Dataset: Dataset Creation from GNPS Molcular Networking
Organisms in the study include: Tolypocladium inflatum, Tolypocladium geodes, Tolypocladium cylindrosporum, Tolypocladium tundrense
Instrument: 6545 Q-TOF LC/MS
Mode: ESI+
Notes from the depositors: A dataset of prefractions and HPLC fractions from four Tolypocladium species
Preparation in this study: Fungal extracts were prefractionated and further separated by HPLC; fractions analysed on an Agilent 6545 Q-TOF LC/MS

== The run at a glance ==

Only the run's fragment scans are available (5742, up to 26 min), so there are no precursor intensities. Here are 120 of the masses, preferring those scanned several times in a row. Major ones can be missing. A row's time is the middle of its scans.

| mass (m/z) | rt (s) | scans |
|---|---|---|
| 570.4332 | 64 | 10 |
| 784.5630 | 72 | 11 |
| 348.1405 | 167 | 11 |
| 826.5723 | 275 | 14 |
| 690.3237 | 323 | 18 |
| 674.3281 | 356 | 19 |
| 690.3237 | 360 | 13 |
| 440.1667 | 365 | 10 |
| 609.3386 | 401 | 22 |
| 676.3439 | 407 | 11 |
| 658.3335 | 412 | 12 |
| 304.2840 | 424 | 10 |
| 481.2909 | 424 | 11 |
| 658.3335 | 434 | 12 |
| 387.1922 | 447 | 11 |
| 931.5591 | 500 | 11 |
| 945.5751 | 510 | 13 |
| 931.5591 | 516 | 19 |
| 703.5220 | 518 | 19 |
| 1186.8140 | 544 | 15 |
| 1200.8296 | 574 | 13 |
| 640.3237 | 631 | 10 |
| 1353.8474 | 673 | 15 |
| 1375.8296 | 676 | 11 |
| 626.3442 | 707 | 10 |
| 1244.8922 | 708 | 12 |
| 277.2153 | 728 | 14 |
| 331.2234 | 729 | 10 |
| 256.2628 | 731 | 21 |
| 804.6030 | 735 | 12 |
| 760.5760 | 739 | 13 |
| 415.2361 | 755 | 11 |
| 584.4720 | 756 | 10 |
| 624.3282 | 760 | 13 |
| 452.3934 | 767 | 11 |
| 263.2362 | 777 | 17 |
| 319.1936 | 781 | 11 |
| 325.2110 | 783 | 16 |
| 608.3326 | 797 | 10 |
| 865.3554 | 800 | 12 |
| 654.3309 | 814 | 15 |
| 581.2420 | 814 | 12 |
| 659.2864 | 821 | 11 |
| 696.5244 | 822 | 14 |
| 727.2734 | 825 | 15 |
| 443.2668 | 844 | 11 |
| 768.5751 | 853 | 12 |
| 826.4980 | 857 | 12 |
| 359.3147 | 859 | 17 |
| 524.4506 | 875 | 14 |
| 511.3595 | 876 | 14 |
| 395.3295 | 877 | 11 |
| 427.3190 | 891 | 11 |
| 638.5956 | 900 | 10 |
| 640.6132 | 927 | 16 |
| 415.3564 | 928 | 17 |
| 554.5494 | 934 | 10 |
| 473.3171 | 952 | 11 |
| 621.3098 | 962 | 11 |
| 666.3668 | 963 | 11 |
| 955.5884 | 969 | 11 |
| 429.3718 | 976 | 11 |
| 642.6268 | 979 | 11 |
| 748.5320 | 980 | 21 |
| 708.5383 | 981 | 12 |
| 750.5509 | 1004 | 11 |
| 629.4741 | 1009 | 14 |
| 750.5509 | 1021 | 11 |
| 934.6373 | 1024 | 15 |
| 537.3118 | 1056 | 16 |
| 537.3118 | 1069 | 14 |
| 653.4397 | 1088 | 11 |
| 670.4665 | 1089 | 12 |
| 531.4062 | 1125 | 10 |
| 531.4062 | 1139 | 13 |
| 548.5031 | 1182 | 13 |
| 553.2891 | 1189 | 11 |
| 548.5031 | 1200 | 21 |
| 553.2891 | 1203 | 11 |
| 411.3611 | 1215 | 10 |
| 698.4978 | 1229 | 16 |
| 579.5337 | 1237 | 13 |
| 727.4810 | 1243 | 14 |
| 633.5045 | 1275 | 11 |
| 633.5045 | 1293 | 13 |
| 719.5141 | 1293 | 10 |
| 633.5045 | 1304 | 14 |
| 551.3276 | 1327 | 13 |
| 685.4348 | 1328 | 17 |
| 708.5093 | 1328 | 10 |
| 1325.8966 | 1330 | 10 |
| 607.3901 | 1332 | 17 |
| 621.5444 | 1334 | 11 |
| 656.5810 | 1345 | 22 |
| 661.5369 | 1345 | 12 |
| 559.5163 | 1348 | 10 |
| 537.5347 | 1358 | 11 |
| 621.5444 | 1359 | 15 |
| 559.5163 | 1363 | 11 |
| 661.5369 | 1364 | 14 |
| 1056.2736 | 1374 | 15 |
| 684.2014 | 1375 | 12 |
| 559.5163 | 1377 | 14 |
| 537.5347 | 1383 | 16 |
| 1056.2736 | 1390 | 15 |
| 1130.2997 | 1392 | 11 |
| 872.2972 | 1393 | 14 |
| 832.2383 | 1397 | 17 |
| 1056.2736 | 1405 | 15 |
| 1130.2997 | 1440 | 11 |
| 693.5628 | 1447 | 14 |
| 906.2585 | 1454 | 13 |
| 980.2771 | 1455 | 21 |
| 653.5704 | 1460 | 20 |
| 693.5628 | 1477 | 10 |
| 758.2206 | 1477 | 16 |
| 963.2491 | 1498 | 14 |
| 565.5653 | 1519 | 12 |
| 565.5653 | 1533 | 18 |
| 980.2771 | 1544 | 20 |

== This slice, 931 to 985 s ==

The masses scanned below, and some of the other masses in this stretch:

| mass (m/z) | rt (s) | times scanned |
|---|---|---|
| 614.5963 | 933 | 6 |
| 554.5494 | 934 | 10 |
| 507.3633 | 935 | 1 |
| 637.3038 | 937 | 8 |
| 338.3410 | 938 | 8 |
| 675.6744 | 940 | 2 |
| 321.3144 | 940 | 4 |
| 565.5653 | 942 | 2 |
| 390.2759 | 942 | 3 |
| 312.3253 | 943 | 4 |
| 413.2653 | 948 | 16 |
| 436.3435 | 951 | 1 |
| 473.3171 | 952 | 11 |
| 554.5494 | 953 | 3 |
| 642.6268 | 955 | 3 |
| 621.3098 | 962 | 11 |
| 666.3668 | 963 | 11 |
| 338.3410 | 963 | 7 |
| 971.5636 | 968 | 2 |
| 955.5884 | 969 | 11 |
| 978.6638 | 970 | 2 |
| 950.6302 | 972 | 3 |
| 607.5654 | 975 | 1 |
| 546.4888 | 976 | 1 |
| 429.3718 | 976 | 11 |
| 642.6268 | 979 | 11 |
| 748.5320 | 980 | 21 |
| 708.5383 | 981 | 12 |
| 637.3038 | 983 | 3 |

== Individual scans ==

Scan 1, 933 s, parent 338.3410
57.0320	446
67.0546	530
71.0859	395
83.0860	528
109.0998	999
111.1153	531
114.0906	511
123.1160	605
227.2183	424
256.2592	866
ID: The ion is C22H44NO+. A better scan would help confirm this.

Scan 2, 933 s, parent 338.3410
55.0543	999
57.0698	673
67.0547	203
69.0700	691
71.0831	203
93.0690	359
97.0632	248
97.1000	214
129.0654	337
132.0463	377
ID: Likely formula C22H43NO ([M+H]+, ion C22H44NO+).
Annotated peaks: 55.0543 = C4H7+; 57.0698 = C4H9+; 67.0547 = C5H7+; 69.0700 = C5H9+; 93.0690 = C7H9+

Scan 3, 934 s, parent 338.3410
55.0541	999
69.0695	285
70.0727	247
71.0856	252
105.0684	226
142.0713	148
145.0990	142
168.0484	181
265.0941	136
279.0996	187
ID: Tentative composition C22H44NO+.
Annotated peaks: 55.0541 = C4H7+; 69.0695 = C5H9+; 71.0856 = C5H11+

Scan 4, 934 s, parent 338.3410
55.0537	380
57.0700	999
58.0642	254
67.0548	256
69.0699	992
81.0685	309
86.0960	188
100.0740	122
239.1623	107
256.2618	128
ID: Tentative composition C22H44NO+.
Annotated peaks: 55.0537 = C4H7+; 57.0700 = C4H9+; 58.0642 = C3H8N+; 67.0548 = C5H7+; 69.0699 = C5H9+; 86.0960 = C5H12N+; 256.2618 = C16H34NO+ loss of C6H10

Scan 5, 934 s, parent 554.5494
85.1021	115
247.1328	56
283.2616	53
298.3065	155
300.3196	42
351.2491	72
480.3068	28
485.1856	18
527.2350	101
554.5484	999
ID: Tentative composition C35H72NO3+. A better scan would help confirm this.

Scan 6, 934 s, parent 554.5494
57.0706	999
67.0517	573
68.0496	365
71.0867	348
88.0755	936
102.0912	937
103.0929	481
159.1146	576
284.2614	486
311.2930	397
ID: Tentative composition C35H72NO3+.
Annotated peaks: 57.0706 = C4H9+; 68.0496 = C4H6N+; 88.0755 = C4H10NO+; 102.0912 = C5H12NO+; 311.2930 = C20H39O2+

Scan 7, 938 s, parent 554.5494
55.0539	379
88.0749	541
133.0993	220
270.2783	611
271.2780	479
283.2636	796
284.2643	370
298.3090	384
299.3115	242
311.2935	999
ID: Tentative composition C35H72NO3+.
Annotated peaks: 55.0539 = C4H7+; 88.0749 = C4H10NO+; 270.2783 = C17H36NO+; 283.2636 = C18H35O2+; 298.3090 = C19H40NO+; 311.2935 = C20H39O2+
Ranked candidates for C35H71NO3 [M+H]+: 2-[2-hydroxyethyl(pentadecyl)amino]ethyl hexadecanoate, CCCCCCCCCCCCCCCC(=O)OCCN(CCO)CCCCCCCCCCCCCCC, p=0.11; something else, p=0.89

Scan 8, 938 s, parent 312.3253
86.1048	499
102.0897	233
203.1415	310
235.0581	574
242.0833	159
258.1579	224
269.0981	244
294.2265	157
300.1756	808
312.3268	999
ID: Tentative composition C20H42NO+. A better scan would help confirm this. Much of the strong signal is not assigned to this ion.

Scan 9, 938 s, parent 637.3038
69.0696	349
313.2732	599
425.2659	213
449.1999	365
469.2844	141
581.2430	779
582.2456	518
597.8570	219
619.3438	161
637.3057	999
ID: Likely CC(C)c1c(C(=O)Nc2ccccc2)c(-c2ccccc2)c(-c2ccc(F)cc2)n1CCC(O)CC(O)CC(=O)OC(C)(C)C (C37H43FN2O5, [M+Na]+).
Annotated peaks: 69.0696 = C5H9+; 581.2430 = C33H35FN2NaO5+ loss of C4H8; 582.2456 = C33H36FN2NaO5+•; 637.3057 = precursor

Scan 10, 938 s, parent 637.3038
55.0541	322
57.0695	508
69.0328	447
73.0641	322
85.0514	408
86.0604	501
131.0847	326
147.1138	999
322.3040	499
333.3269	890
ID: By mass alone: 131.0847 C10H11+, 86.0604 C4H8NO+, 57.0695 C4H9+, 55.0541 C4H7+.

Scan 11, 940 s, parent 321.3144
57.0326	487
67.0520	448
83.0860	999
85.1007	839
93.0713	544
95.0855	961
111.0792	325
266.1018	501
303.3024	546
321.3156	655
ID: Elutes with scan 2, and the two masses fit one molecule, C22H43NO, as [M+H]+ there and [M+H-NH3]+ here. The ion is then C22H41O+.
Annotated peaks: 57.0326 = C3H5O+; 83.0860 = C6H11+; 85.1007 = C6H13+; 95.0855 = C7H11+; 303.3024 = C22H39+ loss of H2O; 321.3156 = precursor

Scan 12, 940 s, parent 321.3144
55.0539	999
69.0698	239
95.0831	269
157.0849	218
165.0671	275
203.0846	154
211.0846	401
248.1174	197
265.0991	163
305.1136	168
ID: Elutes with scan 2, and the two masses fit one molecule, C22H43NO, as [M+H]+ there and [M+H-NH3]+ here. The ion is then C22H41O+.

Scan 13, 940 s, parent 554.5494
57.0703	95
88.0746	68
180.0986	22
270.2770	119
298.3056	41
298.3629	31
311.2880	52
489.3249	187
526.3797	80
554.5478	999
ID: Tentative composition C35H72NO3+. A better scan would help confirm this.

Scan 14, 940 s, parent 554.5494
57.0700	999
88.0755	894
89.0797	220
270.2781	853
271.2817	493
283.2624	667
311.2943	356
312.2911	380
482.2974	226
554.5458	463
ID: Tentative composition C35H72NO3+.
Annotated peaks: 57.0700 = C4H9+; 88.0755 = C4H10NO+; 270.2781 = C17H36NO+; 283.2624 = C18H35O2+; 311.2943 = C20H39O2+; 312.2911 = C19H38NO2+; 554.5458 = precursor

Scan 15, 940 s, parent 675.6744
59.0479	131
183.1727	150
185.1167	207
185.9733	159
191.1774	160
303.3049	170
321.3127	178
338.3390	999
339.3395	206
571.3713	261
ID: Elutes with scan 2, and together they fit one molecule, C22H43NO, as [M+H]+ there and [2M+H]+ here. The ion is then C44H87N2O2+.

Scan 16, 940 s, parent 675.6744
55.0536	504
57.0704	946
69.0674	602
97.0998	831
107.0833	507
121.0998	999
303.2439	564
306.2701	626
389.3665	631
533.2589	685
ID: Appears at about the same time as scan 2, and together they fit one molecule, C22H43NO, as [M+H]+ there and [2M+H]+ here. The ion is then C44H87N2O2+.

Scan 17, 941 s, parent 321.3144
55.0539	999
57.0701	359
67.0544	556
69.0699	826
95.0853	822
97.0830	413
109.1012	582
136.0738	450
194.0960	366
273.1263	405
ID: Comes out with scan 2, and together they fit one molecule, C22H43NO, as [M+H]+ there and [M+H-NH3]+ here. Without that clue: By mass alone: 109.1012 C8H13+, 95.0853 C7H11+, 69.0699 C5H9+, 67.0544 C5H7+, 57.0701 C4H9+, 55.0539 C4H7+.

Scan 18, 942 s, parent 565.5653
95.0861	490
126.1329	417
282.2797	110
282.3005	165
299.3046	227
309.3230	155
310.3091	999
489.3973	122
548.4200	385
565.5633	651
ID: Tentative composition C36H73N2O2+.
Annotated peaks: 95.0861 = C7H11+; 282.2797 = C18H36NO+; 299.3046 = C18H39N2O+; 310.3091 = C20H40NO+; 565.5633 = precursor
Ranked candidates for C36H72N2O2 [M+H]+: N-[2-(hexadecanoylamino)ethyl]octadecanamide, CCCCCCCCCCCCCCCCCC(=O)NCCNC(=O)CCCCCCCCCCCCCCC, p=0.39; N-[4-(hexadecanoylamino)butyl]hexadecanamide, CCCCCCCCCCCCCCCC(=O)NCCCCNC(=O)CCCCCCCCCCCCCCC, p=0.06; 2-[2-(hexadecanoylamino)ethyl]octadecanamide, CCCCCCCCCCCCCCCCC(CCNC(=O)CCCCCCCCCCCCCCC)C(N)=O, p=0.04; something else, p=0.51

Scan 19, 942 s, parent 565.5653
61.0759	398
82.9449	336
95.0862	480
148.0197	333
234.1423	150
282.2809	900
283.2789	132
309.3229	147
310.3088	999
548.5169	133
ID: Tentative composition C36H73N2O2+.

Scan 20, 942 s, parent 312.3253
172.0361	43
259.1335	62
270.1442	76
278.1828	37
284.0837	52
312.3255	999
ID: Tentative composition C20H42NO+. A better scan would help confirm this.

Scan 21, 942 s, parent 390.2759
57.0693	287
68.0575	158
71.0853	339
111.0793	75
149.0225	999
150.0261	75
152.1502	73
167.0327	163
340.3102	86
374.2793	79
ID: Tentative formulas, best first: C22H36N3O3+, score 0.34; C20H41NO4P+, score 0.25. By mass alone: 71.0853 C5H11+, 57.0693 C4H9+.

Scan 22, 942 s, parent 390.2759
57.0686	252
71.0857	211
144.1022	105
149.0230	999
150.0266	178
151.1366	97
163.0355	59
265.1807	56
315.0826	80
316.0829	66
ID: Tentative formulas, best first: C20H41NO4P+, score 0.11. By mass alone: 144.1022 C7H14NO2+, 71.0857 C5H11+.

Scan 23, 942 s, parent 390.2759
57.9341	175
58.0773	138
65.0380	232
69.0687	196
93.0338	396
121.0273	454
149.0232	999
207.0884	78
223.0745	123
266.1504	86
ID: Tentative formulas, best first: C20H41NO4P+, score 0.17. By mass alone: 93.0338 C6H5O+, 65.0380 C5H5+.

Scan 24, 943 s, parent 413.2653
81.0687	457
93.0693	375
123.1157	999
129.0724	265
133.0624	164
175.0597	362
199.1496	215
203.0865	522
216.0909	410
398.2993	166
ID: Tentative composition C24H38NaO4+. A better scan would help confirm this.
Annotated peaks: 81.0687 = C6H9+; 93.0693 = C7H9+; 123.1157 = C9H15+; 133.0624 = C7H10NaO+

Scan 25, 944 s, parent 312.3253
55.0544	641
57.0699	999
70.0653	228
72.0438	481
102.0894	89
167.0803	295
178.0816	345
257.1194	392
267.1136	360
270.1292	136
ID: Tentative composition C20H42NO+.
Annotated peaks: 55.0544 = C4H7+; 57.0699 = C4H9+; 70.0653 = C4H8N+; 72.0438 = C3H6NO+
Ranked candidates for C20H41NO [M+H]+: Icosanamide, CCCCCCCCCCCCCCCCCCCC(N)=O, p=0.06; 4-hexadecylmorpholine, CCCCCCCCCCCCCCCCN1CCOCC1, p=0.04; N-octadecylacetamide, CCCCCCCCCCCCCCCCCCNC(C)=O, p=0.03; something else, p=0.87

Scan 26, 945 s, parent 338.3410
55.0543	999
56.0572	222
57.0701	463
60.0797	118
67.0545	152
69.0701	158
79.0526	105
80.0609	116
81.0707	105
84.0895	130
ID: Likely formula C22H43NO ([M+H]+, ion C22H44NO+). Likely class: Fatty Acyls.
Annotated peaks: 55.0543 = C4H7+; 57.0701 = C4H9+; 60.0797 = C3H10N+; 67.0545 = C5H7+; 69.0701 = C5H9+; 81.0707 = C6H9+

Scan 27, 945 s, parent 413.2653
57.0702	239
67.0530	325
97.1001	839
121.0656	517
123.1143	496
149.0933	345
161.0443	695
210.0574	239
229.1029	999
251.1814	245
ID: The ion is C24H38NaO4+. A better scan would help confirm this.

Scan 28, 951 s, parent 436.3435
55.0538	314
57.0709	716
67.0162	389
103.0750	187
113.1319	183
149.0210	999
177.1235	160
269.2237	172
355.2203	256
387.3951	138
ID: The ion is C26H46NO4+. A better scan would help confirm this. Much of the strong signal is not assigned to this ion.

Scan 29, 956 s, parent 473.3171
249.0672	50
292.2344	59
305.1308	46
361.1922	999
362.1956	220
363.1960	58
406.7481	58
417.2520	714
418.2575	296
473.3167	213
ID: The ion is C29H46O3P+. A better scan would help confirm this.

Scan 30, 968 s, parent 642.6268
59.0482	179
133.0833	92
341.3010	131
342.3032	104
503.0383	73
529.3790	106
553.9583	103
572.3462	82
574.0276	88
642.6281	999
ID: Tentative composition C42H80N3O+. A better scan would help confirm this.

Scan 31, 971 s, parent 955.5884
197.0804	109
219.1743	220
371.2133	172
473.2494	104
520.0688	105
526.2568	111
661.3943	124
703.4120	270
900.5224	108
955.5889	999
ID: Unknown.

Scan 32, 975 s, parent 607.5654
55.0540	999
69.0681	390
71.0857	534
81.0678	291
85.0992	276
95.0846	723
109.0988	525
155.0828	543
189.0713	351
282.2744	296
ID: The ion is C39H75O4+.

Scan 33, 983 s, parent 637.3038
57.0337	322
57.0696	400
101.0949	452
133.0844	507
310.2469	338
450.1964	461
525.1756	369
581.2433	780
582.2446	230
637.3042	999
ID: Precursor loses C4H8 to 581.2433. By mass alone: 57.0696 C4H9+, 57.0337 C3H5O+.

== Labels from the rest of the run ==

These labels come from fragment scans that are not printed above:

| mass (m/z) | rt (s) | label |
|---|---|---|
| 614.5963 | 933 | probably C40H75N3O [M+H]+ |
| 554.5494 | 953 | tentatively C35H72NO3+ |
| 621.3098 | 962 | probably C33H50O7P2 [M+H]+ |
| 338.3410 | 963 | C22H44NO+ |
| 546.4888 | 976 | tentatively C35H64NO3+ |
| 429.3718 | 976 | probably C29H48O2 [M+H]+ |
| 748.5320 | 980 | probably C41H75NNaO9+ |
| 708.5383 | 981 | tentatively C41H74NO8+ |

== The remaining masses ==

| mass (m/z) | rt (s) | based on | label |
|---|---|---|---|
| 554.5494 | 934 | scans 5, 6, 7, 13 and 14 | tentatively C35H72NO3+ |
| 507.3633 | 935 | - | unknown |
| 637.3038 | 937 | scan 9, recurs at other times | likely CC(C)c1c(C(=O)Nc2ccccc2)c(-c2ccccc2)c(-c2ccc(F)cc2)n1CCC(O)CC(O)CC(=O)OC(C)(C)C, C37H43FN2O5 [M+Na]+ (perhaps background, or a peak's tail) |
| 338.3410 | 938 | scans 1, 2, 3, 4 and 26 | probably C22H43NO [M+H]+ |
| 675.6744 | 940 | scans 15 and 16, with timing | probably [2M+H]+ of the molecule that gives 338.3410 (C22H43NO) |
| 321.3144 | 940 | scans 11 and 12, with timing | probably [M+H-NH3]+ of the molecule that gives 338.3410 (C22H43NO) |
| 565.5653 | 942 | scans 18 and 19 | tentatively C36H73N2O2+ |
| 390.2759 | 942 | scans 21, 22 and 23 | unknown |
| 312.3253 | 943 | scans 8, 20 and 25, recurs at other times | tentatively C20H42NO+ (the spectrum may be mixed) (perhaps background, or a peak's tail) |
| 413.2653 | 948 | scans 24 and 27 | tentatively C24H38NaO4+ |
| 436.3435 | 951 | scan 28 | probably C26H46NO4+ (the spectrum may be mixed) |
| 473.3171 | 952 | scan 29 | probably C29H46O3P+ |
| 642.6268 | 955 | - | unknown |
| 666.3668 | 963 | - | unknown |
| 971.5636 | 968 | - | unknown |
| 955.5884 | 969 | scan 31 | unknown |
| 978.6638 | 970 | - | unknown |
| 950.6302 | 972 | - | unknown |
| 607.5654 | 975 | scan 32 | probably C39H75O4+ |
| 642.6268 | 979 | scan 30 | tentatively C42H80N3O+ |
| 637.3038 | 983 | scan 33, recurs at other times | unknown (perhaps background, or a peak's tail) |

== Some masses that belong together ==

- At 938 s, 3 masses probably come from one molecule, C22H43NO: 338.3410 [M+H]+, 675.6744 [2M+H]+ and 321.3144 [M+H-NH3]+.